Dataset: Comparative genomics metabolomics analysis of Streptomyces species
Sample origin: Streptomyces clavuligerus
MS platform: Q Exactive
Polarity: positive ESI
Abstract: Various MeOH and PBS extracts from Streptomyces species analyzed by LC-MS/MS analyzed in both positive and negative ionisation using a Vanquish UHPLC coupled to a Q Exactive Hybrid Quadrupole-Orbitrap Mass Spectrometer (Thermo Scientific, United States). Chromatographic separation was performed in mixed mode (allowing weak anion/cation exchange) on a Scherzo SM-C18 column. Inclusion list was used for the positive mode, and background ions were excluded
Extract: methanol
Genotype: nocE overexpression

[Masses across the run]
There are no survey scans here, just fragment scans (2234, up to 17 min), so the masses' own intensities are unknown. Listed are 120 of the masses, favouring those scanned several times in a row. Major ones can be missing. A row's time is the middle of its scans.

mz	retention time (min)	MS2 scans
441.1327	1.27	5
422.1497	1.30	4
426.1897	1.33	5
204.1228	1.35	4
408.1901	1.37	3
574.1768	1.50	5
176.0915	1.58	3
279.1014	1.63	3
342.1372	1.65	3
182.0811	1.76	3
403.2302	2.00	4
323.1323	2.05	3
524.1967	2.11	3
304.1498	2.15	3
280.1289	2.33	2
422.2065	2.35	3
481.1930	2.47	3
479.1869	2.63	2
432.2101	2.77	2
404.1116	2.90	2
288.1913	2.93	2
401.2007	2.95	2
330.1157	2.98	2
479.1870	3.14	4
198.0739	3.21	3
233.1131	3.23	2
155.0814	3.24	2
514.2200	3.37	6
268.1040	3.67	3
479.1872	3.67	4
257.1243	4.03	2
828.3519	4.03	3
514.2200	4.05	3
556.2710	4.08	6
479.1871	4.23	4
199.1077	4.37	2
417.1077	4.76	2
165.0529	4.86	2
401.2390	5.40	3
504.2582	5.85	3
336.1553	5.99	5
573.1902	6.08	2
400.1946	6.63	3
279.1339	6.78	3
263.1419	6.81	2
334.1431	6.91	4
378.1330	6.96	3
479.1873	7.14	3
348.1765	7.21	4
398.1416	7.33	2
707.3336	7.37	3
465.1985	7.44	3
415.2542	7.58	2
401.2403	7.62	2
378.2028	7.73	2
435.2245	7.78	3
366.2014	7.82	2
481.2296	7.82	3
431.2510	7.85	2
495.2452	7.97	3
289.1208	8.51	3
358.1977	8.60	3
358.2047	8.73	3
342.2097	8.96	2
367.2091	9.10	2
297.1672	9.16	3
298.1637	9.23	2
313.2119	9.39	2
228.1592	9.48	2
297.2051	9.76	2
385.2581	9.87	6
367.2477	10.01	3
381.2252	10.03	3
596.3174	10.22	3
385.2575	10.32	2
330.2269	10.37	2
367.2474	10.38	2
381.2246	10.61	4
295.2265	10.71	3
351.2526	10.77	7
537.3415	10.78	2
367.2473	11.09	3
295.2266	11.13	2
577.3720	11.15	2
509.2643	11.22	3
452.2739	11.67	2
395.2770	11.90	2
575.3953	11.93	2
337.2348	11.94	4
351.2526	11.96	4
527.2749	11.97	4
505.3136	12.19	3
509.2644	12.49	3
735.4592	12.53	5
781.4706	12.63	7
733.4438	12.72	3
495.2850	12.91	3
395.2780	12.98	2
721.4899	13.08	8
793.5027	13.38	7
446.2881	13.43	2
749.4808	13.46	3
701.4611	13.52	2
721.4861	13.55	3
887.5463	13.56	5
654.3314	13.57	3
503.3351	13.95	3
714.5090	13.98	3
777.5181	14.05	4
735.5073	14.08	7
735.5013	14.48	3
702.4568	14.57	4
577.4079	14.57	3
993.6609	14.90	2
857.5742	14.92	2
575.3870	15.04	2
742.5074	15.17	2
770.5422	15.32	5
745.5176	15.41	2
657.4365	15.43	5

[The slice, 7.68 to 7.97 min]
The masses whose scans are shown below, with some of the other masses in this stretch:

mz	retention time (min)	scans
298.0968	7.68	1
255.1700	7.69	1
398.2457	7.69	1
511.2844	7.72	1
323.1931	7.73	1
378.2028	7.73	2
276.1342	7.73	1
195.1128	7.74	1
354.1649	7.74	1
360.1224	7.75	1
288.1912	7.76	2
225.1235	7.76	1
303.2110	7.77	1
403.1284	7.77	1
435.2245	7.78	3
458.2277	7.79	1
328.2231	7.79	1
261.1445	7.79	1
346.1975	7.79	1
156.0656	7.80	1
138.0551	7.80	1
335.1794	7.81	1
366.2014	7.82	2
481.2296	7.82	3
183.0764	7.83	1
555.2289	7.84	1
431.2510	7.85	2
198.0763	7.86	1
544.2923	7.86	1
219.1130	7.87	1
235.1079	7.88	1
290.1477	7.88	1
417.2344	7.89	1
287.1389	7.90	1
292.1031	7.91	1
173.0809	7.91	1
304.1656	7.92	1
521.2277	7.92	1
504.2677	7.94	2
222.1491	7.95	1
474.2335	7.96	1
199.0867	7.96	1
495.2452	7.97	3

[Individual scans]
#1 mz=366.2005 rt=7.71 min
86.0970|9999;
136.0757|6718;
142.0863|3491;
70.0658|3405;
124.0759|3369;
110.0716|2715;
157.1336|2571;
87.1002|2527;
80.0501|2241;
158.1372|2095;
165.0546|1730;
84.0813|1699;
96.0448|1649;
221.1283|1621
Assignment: C18H28N3O5+; most likely C18H27N3O5 as [M+H]+. No structure assigned.
Possible structures for C18H27N3O5 [M+H]+ (probability): Ala-Leu-Tyr, CC(C)CC(NC(=O)C(C)N)C(=O)NC(Cc1ccc(O)cc1)C(=O)O: 0.08; Leu-Ala-Tyr, CC(C)CC(N)C(=O)NC(C)C(=O)NC(Cc1ccc(O)cc1)C(=O)O: 0.05; Ile-Ala-Tyr, CCC(C)C(N)C(=O)NC(C)C(=O)NC(Cc1ccc(O)cc1)C(=O)O: 0.05; not listed: 0.82
Peaks: 70.0658: C4H8N+; 80.0501: C5H6N+; 84.0813: C5H10N+; 86.0970: C5H12N+; 96.0448: C5H6NO+; 110.0716: C5H8N3+; 124.0759: C7H10NO+; 136.0757: C8H10NO+; 142.0863: C7H12NO2+; 157.1336: C8H17N2O+; 165.0546: C9H9O3+; 221.1283: C12H17N2O2+

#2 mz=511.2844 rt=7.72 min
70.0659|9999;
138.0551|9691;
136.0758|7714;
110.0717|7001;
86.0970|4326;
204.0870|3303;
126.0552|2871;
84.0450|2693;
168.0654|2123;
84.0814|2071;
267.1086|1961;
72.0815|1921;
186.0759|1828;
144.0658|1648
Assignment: Low-mass fragments fit 144.0658 C6H10NO3+, 138.0551 C7H8NO2+, 136.0758 C8H10NO+, 126.0552 C6H8NO2+, 110.0717 C5H8N3+, 86.0970 C5H12N+, 84.0814 C5H10N+, 84.0450 C4H6NO+, 72.0815 C4H10N+, 70.0659 C4H8N+. Often a marker: 136.0758 (tyrosine immonium), 110.0717 (histidine immonium), 86.0970 (leucine or isoleucine immonium); isomers are possible.

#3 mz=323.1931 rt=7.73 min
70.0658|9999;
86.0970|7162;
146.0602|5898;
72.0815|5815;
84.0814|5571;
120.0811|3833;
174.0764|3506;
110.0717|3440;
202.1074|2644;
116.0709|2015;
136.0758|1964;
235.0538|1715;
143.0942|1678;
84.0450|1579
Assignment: Low-mass fragments fit 174.0764 C7H12NO4+, 120.0811 C8H10N+, 116.0709 C5H10NO2+, 110.0717 C5H8N3+, 86.0970 C5H12N+, 84.0814 C5H10N+, 84.0450 C4H6NO+, 72.0815 C4H10N+, 70.0658 C4H8N+. Often a marker: 120.0811 (phenylalanine immonium), 110.0717 (histidine immonium), 86.0970 (leucine or isoleucine immonium); isomers are possible.

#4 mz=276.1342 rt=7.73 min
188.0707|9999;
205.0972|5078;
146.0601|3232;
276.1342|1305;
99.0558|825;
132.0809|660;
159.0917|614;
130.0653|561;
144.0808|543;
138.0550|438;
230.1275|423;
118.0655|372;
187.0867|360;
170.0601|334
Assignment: [M+H]+ of C14H17N3O3; probably Alanyl-tryptophan, CC(N)C(=O)NC(Cc1c[nH]c2ccccc12)C(=O)O or a near isomer.
Peaks: 99.0558: C4H7N2O+; 130.0653: C9H8N+; 132.0809: C9H10N+; 138.0550: C7H8NO2+; 144.0808: C10H10N+; 146.0601: C9H8NO+; 159.0917: C10H11N2+; 188.0707: C11H10NO2+; 205.0972: C11H13N2O2+; 276.1342: C14H18N3O3+ precursor

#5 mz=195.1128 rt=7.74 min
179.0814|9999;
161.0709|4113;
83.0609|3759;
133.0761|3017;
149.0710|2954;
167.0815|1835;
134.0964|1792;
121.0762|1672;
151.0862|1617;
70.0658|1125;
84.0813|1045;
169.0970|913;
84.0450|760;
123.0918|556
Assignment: Tentative composition C10H15N2O2+.
Peaks: 70.0658: C4H8N+; 83.0609: C4H7N2+; 84.0450: C4H6NO+; 84.0813: C5H10N+; 121.0762: C7H9N2+; 123.0918: C7H11N2+; 133.0761: C8H9N2+; 134.0964: C9H12N+; 149.0710: C8H9N2O+; 151.0862: C8H11N2O+; 161.0709: C9H9N2O+; 167.0815: C8H11N2O2+; 169.0970: C8H13N2O2+; 179.0814: C9H11N2O2+

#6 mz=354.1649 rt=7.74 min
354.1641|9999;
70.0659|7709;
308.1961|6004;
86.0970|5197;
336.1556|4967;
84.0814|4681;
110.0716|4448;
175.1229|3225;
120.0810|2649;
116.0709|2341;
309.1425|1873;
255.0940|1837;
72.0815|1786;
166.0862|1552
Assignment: Mass differences fit H2O to 336.1556. Low-mass fragments fit 120.0810 C8H10N+, 116.0709 C5H10NO2+, 110.0716 C5H8N3+, 86.0970 C5H12N+, 84.0814 C5H10N+, 72.0815 C4H10N+, 70.0659 C4H8N+. Often a marker: 120.0810 (phenylalanine immonium), 110.0716 (histidine immonium), 86.0970 (leucine or isoleucine immonium); isomers are possible.

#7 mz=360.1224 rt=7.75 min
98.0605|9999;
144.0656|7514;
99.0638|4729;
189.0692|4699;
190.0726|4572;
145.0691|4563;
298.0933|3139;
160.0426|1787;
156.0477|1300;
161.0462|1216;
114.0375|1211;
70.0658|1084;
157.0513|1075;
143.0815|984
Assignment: [M+H]+ of C14H21N3O6S; a weak lead is Isopenicillin N, CC1(C)SC2C(NC(=O)CCCC(N)C(=O)O)C(=O)N2C1C(=O)O or something close to it.
Peaks: 70.0658: C4H8N+; 98.0605: C5H8NO+; 114.0375: C5H8NS+; 143.0815: C6H11N2O2+; 144.0656: C6H10NO3+; 145.0691: C7H13OS+; 156.0477: C7H10NOS+; 160.0426: C6H10NO2S+; 189.0692: C7H13N2O2S+

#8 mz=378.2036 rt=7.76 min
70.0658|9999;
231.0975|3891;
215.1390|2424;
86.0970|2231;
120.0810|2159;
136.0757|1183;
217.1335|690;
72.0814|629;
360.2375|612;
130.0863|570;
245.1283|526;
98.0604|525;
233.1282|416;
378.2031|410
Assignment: [M+H]+ of C19H27N3O5; a weak lead is Tyr-Pro-Val, CC(C)C(NC(=O)C1CCCN1C(=O)C(N)Cc1ccc(O)cc1)C(=O)O or something close to it.
Peaks: 70.0658: C4H8N+; 72.0814: C4H10N+; 86.0970: C5H12N+; 98.0604: C5H8NO+; 120.0810: C8H10N+; 130.0863: C6H12NO2+; 136.0757: C8H10NO+; 215.1390: C10H19N2O3+; 217.1335: C13H17N2O+; 231.0975: C9H15N2O5+; 233.1282: C13H17N2O2+; 245.1283: C14H17N2O2+; 378.2031: C19H28N3O5+ precursor

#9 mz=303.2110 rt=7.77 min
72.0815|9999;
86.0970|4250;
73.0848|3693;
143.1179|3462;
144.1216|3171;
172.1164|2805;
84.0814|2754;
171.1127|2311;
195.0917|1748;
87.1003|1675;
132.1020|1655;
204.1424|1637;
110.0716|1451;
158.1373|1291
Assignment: Tentative composition C14H28N3O4+. The selected precursor is its M+1 isotope peak.

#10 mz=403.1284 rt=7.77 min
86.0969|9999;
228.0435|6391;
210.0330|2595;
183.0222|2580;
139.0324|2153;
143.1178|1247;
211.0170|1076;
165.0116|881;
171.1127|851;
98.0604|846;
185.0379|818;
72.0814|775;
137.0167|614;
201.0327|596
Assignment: Low-mass fragments fit 143.1178 C7H15N2O+, 98.0604 C5H8NO+, 86.0969 C5H12N+, 72.0814 C4H10N+. Often a marker: 86.0969 (leucine or isoleucine immonium); isomers are possible. Formula candidates: C15H23N4O7S+, score 0.17.

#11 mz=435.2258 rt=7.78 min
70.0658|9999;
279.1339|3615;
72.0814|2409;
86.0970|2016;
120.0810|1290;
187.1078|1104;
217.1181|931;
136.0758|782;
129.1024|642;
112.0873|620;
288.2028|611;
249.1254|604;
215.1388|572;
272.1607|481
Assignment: C21H31N4O6+; most likely C21H30N4O6 as [M+H]+. No structure assigned.
Peaks: 70.0658: C4H8N+; 72.0814: C4H10N+; 86.0970: C5H12N+; 112.0873: C5H10N3+; 120.0810: C8H10N+; 129.1024: C6H13N2O+; 136.0758: C8H10NO+; 187.1078: C8H15N2O3+; 215.1388: C10H19N2O3+; 217.1181: C9H17N2O4+; 272.1607: C12H22N3O4+; 279.1339: C14H19N2O4+

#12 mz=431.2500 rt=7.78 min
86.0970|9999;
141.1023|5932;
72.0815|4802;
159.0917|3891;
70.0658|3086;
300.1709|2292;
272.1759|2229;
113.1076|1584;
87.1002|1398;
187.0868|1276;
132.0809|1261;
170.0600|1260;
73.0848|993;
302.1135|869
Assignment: Tentative composition C19H35N4O7+. A better scan would help confirm this.
Peaks: 70.0658: C4H8N+; 72.0815: C4H10N+; 86.0970: C5H12N+; 113.1076: C6H13N2+; 132.0809: C9H10N+; 141.1023: C7H13N2O+; 159.0917: C10H11N2+; 170.0600: C11H8NO+; 187.0868: C11H11N2O+; 272.1759: C16H22N3O+; 300.1709: C17H22N3O2+

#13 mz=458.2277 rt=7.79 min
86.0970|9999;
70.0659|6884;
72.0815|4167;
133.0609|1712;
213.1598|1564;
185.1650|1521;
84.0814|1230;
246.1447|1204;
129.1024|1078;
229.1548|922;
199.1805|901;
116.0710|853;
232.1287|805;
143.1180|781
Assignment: Low-mass fragments fit 143.1180 C7H15N2O+, 129.1024 C6H13N2O+, 116.0710 C5H10NO2+, 86.0970 C5H12N+, 84.0814 C5H10N+, 72.0815 C4H10N+, 70.0659 C4H8N+. Often a marker: 86.0970 (leucine or isoleucine immonium), 70.0659 (proline immonium); isomers are possible. Formula candidates: C24H32N3O6+, score 0.45.

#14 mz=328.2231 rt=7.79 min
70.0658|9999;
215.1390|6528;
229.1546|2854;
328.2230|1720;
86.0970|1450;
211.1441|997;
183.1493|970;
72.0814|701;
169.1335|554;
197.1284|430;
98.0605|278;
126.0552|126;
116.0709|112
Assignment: C16H30N3O4+; most likely C16H29N3O4 as [M+H]+. No structure assigned. Class: Carboxylic acids and derivatives.
Possible structures for C16H29N3O4 [M+H]+ (probability): Ile-Pro-Val, CCC(C)C(N)C(=O)N1CCCC1C(=O)NC(C(=O)O)C(C)C: 0.28; Leu-Pro-Val, CC(C)CC(N)C(=O)N1CCCC1C(=O)NC(C(=O)O)C(C)C: 0.10; CCC(C)C(NC(=O)C1CCCN1C(=O)C(N)C(C)C)C(=O)O: 0.03; not listed: 0.59
Peaks: 70.0658: C4H8N+; 72.0814: C4H10N+; 86.0970: C5H12N+; 169.1335: C9H17N2O+; 183.1493: C10H19N2O+; 197.1284: C10H17N2O2+; 211.1441: C11H19N2O2+; 215.1390: C10H19N2O3+; 229.1546: C11H21N2O3+; 328.2230: C16H30N3O4+ precursor

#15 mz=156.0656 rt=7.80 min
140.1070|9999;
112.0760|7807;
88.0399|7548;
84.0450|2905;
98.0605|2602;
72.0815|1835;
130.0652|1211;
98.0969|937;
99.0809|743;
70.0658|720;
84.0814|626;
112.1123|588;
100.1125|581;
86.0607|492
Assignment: Ion formula C7H10NO3+; adduct and structure open.
Peaks: 70.0658: C4H8N+; 72.0815: C4H10N+; 84.0450: C4H6NO+; 84.0814: C5H10N+; 86.0607: C4H8NO+; 88.0399: C3H6NO2+; 98.0605: C5H8NO+; 112.0760: C6H10NO+

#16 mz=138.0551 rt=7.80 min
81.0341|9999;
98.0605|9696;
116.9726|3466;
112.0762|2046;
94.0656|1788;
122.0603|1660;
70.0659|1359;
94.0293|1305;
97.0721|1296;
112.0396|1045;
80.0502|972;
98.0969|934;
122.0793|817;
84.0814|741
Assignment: Ion formula C7H8NO2+; adduct and structure open.
Peaks: 80.0502: C5H6N+; 81.0341: C5H5O+; 94.0293: C5H4NO+; 94.0656: C6H8N+; 112.0396: C5H6NO2+

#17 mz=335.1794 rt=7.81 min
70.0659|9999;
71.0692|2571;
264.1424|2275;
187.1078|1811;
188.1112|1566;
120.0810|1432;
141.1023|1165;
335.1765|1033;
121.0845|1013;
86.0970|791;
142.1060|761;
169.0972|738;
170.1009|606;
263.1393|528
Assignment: Tentative composition C17H24N3O4+. The selected precursor is its M+1 isotope peak.

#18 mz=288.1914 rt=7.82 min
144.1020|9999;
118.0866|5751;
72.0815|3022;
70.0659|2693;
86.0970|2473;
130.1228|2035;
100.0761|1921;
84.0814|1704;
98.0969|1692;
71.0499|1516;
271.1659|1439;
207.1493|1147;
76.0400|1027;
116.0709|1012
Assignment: Ion formula C13H26N3O4+; adduct and structure open.
Peaks: 70.0659: C4H8N+; 71.0499: C4H7O+; 72.0815: C4H10N+; 76.0400: C2H6NO2+; 84.0814: C5H10N+; 86.0970: C5H12N+; 98.0969: C6H12N+; 100.0761: C5H10NO+; 116.0709: C5H10NO2+; 118.0866: C5H12NO2+; 130.1228: C7H16NO+; 144.1020: C7H14NO2+; 207.1493: C12H19N2O+; 271.1659: C13H23N2O4+

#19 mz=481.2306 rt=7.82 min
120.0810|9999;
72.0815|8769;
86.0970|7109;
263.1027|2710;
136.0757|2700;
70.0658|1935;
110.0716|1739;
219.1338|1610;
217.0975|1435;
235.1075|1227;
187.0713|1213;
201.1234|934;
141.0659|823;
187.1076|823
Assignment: C22H33N4O8+; most likely C22H32N4O8 as [M+H]+. No structure assigned. A better scan would help confirm this.
Possible structures for C22H32N4O8 [M+H]+ (probability): CC(C)CC(N)C(=O)NCC(=O)NC(CCC(=O)O)C(=O)NC(Cc1ccc(O)cc1)C(=O)O (in silico): 0.09; CCC(C)C(N)C(=O)NCC(=O)NC(CCC(=O)O)C(=O)NC(Cc1ccc(O)cc1)C(=O)O (in silico): 0.03; not listed: 0.88
Peaks: 70.0658: C4H8N+; 72.0815: C4H10N+; 86.0970: C5H12N+; 110.0716: C5H8N3+; 120.0810: C8H10N+; 136.0757: C8H10NO+; 141.0659: C6H9N2O2+; 187.0713: C7H11N2O4+; 187.1076: C8H15N2O3+; 201.1234: C9H17N2O3+; 217.0975: C12H13N2O2+; 219.1338: C9H19N2O4+; 235.1075: C12H15N2O3+; 263.1027: C13H15N2O4+

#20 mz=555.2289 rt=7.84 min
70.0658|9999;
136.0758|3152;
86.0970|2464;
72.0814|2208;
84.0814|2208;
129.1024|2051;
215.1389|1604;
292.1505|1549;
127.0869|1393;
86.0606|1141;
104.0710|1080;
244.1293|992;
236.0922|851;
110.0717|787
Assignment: Low-mass fragments fit 136.0758 C8H10NO+, 129.1024 C6H13N2O+, 127.0869 C6H11N2O+, 110.0717 C5H8N3+, 104.0710 C4H10NO2+, 86.0970 C5H12N+, 86.0606 C4H8NO+, 84.0814 C5H10N+, 72.0814 C4H10N+, 70.0658 C4H8N+. Often a marker: 136.0758 (tyrosine immonium), 86.0970 (leucine or isoleucine immonium), 84.0814 (lysine or pipecolate immonium); isomers are possible. Formula candidates: C24H35N4O11+, score 0.12.

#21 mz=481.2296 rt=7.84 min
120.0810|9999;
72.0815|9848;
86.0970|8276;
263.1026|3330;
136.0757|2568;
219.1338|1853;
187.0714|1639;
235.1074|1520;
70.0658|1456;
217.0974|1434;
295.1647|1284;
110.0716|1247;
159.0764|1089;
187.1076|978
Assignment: C22H33N4O8+; most likely C22H32N4O8 as [M+H]+. No structure assigned. A better scan would help confirm this.
Possible structures for C22H32N4O8 [M+H]+ (probability): CC(C)CC(N)C(=O)NCC(=O)NC(CCC(=O)O)C(=O)NC(Cc1ccc(O)cc1)C(=O)O (in silico): 0.10; CCC(C)C(N)C(=O)NCC(=O)NC(CCC(=O)O)C(=O)NC(Cc1ccc(O)cc1)C(=O)O (in silico): 0.03; not listed: 0.87
Peaks: 70.0658: C4H8N+; 72.0815: C4H10N+; 86.0970: C5H12N+; 110.0716: C5H8N3+; 120.0810: C8H10N+; 136.0757: C8H10NO+; 159.0764: C6H11N2O3+; 187.0714: C7H11N2O4+; 187.1076: C8H15N2O3+; 217.0974: C12H13N2O2+; 219.1338: C9H19N2O4+; 235.1074: C12H15N2O3+; 263.1026: C13H15N2O4+; 295.1647: C15H23N2O4+

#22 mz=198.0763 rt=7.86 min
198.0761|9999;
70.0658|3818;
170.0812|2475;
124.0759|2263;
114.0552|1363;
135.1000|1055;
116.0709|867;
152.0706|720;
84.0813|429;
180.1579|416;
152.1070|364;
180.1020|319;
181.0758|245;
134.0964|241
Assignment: Likely Succinyl-L-proline, O=C(O)CCC(=O)N1CCCC1C(=O)O (C9H13NO5, [M+H-H2O]+).
Possible structures for C9H13NO5 [M+H-H2O]+ (probability): Succinyl-L-proline, O=C(O)CCC(=O)N1CCCC1C(=O)O: 0.84; not listed: 0.16
Peaks: 70.0658: C4H8N+ pyrrolinium (proline/pyrrolidine immonium); 84.0813: C5H10N+; 114.0552: C5H8NO2+ (*N1CCCC1C(=O)O); 116.0709: C5H10NO2+ (*N1CCCC1C(=O)O); 124.0759: C7H10NO+; 152.0706: C8H10NO2+; 170.0812: C8H12NO3+; 198.0761: C9H12NO4+ precursor

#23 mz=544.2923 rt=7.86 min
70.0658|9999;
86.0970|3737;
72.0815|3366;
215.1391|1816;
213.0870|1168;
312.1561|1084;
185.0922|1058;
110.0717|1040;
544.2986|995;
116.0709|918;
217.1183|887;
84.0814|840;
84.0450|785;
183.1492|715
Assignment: Tentative composition C27H46NO8S+. This spectrum alone may not be enough to confirm it.
Peaks: 312.1561: C16H24O6+•; 544.2986: C27H46NO8S+ precursor

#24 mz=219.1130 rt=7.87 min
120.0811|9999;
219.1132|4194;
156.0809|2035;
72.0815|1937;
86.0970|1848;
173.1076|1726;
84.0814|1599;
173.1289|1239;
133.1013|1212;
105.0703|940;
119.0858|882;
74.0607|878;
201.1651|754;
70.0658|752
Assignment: C12H15N2O2+; most likely C12H14N2O2 as [M+H]+. No structure assigned.
Possible structures (probability): Cyclo(L-Phe-Ala), CC1NC(=O)C(Cc2ccccc2)NC1=O as [M+H]+: 0.07; 2-amino-3-phenyl-N-prop-2-enoylpropanamide, C=CC(=O)NC(=O)C(N)Cc1ccccc1 as [M+H]+: 0.05; Ala-phe, CC(N)C(=O)NC(Cc1ccccc1)C(=O)O as [M+H-H2O]+: 0.04; not listed: 0.84
Peaks: 70.0658: C4H8N+; 72.0815: C4H10N+; 74.0607: C3H8NO+; 84.0814: C5H10N+; 105.0703: C8H9+; 119.0858: C9H11+; 120.0811: C8H10N+; 133.1013: C10H13+; 156.0809: C11H10N+; 173.1076: C11H13N2+; 219.1132: C12H15N2O2+ precursor

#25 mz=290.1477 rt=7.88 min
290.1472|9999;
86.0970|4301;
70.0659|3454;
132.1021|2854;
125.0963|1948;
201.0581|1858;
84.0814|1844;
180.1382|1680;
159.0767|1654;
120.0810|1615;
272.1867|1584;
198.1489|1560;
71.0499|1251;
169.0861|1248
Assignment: Low-mass fragments fit 159.0767 C6H11N2O3+, 132.1021 C6H14NO2+, 125.0963 C8H13O+, 120.0810 C8H10N+, 86.0970 C5H12N+, 84.0814 C5H10N+, 71.0499 C4H7O+, 70.0659 C4H8N+. Often a marker: 120.0810 (phenylalanine immonium), 86.0970 (leucine or isoleucine immonium), 84.0814 (lysine or pipecolate immonium); isomers are possible.

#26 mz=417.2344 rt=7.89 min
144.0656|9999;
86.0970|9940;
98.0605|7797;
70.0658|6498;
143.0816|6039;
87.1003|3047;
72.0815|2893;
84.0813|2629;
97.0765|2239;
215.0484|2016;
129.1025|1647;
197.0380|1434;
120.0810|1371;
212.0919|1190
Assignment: Low-mass fragments fit 144.0656 C6H10NO3+, 143.0816 C6H11N2O2+, 129.1025 C6H13N2O+, 120.0810 C8H10N+, 98.0605 C5H8NO+, 97.0765 C5H9N2+, 86.0970 C5H12N+, 84.0813 C5H10N+, 72.0815 C4H10N+, 70.0658 C4H8N+. Often a marker: 86.0970 (leucine or isoleucine immonium), 84.0813 (lysine or pipecolate immonium), 70.0658 (proline immonium); isomers are possible. Formula candidates: C18H33N4O7+, score 0.20.

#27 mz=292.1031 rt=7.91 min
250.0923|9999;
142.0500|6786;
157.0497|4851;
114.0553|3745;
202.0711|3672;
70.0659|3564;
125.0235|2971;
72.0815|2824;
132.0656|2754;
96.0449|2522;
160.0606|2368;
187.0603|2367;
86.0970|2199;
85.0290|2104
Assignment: C11H18NO8+; most likely C11H17NO8 as [M+H]+. No structure assigned.
Peaks: 70.0659: C4H8N+; 72.0815: C4H10N+; 85.0290: C4H5O2+; 86.0970: C5H12N+; 96.0449: C5H6NO+; 114.0553: C5H8NO2+; 125.0235: C6H5O3+; 132.0656: C5H10NO3+; 142.0500: C6H8NO3+; 157.0497: C7H9O4+; 160.0606: C6H10NO4+; 187.0603: C8H11O5+; 202.0711: C8H12NO5+; 250.0923: C9H16NO7+

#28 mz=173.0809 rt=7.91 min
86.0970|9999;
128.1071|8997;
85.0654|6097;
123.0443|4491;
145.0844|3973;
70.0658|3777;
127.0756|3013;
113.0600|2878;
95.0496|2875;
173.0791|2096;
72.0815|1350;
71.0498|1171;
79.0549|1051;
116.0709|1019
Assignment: Mass differences fit CH2O2 to 127.0756, C2H4O2 to 113.0600. Low-mass fragments fit 127.0756 C7H11O2+, 116.0709 C5H10NO2+, 113.0600 C6H9O2+, 95.0496 C6H7O+, 85.0654 C5H9O+, 79.0549 C6H7+, 71.0498 C4H7O+, 70.0658 C4H8N+. Often a marker: 70.0658 (proline immonium); isomers are possible.

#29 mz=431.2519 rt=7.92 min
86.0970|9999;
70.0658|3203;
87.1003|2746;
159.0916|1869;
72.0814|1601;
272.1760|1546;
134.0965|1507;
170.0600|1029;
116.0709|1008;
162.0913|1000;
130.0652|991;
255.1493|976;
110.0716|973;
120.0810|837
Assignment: C19H35N4O7+; most likely C19H34N4O7 as [M+H]+. No structure assigned. A better scan would help confirm this.
Peaks: 70.0658: C4H8N+; 72.0814: C4H10N+; 86.0970: C5H12N+; 110.0716: C5H8N3+; 116.0709: C5H10NO2+; 120.0810: C8H10N+; 130.0652: C9H8N+; 134.0965: C9H12N+; 159.0916: C10H11N2+; 162.0913: C10H12NO+; 170.0600: C11H8NO+; 255.1493: C16H19N2O+; 272.1760: C16H22N3O+

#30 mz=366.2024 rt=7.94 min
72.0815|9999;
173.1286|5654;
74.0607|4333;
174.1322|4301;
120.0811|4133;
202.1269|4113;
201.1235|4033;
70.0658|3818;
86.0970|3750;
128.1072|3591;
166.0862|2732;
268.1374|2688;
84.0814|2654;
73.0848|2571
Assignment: [M+H]+ of C18H27N3O5; a weak lead is Thr-Val-Phe, CC(C)C(NC(=O)C(N)C(C)O)C(=O)NC(Cc1ccccc1)C(=O)O or something close to it.
Peaks: 70.0658: C4H8N+; 72.0815: C4H10N+; 74.0607: C3H8NO+; 84.0814: C5H10N+; 86.0970: C5H12N+; 120.0811: C8H10N+; 128.1072: C7H14NO+; 166.0862: C9H12NO2+; 173.1286: C8H17N2O2+; 201.1235: C9H17N2O3+

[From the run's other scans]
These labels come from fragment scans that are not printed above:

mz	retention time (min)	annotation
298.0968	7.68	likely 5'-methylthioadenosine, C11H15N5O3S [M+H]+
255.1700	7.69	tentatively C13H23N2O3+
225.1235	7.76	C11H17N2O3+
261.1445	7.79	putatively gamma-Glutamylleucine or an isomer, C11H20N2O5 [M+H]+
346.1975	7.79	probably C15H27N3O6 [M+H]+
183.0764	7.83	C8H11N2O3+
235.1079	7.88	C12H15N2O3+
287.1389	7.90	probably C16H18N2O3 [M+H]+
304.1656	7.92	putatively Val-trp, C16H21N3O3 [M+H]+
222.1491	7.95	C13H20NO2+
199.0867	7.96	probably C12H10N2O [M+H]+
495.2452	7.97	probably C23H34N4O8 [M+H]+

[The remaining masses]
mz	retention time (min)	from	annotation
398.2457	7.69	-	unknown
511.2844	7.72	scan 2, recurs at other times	unknown (perhaps background, or a peak's tail)
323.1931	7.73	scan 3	unknown
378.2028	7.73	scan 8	tentatively Tyr-Pro-Val or an isomer, C19H27N3O5 [M+H]+
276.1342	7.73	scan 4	likely Alanyl-tryptophan or an isomer, C14H17N3O3 [M+H]+
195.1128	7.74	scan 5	tentatively C10H15N2O2+
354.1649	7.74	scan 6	unknown
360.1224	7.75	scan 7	tentatively Isopenicillin N or an isomer, C14H21N3O6S [M+H]+
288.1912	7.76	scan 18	C13H26N3O4+
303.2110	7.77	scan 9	perhaps an isotope peak of C14H28N3O4+
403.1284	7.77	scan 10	unknown
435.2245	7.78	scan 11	probably C21H30N4O6 [M+H]+
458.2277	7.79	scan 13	unknown
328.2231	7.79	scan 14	probably C16H29N3O4 [M+H]+
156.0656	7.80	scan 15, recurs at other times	C7H10NO3+ (perhaps background, or a peak's tail)
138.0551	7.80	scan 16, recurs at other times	C7H8NO2+ (perhaps background, or a peak's tail)
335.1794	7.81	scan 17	perhaps an isotope peak of C17H24N3O4+
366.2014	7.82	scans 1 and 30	tentatively Thr-Val-Phe or an isomer, C18H27N3O5 [M+H]+
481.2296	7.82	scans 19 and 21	probably C22H32N4O8 [M+H]+
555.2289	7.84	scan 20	unknown
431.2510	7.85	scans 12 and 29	probably C19H34N4O7 [M+H]+
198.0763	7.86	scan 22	likely Succinyl-L-proline, C9H13NO5 [M+H-H2O]+
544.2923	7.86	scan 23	tentatively C27H46NO8S+
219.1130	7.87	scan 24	probably C12H14N2O2 [M+H]+
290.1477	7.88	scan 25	unknown
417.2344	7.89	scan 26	unknown
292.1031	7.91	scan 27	probably C11H17NO8 [M+H]+
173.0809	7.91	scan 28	unknown
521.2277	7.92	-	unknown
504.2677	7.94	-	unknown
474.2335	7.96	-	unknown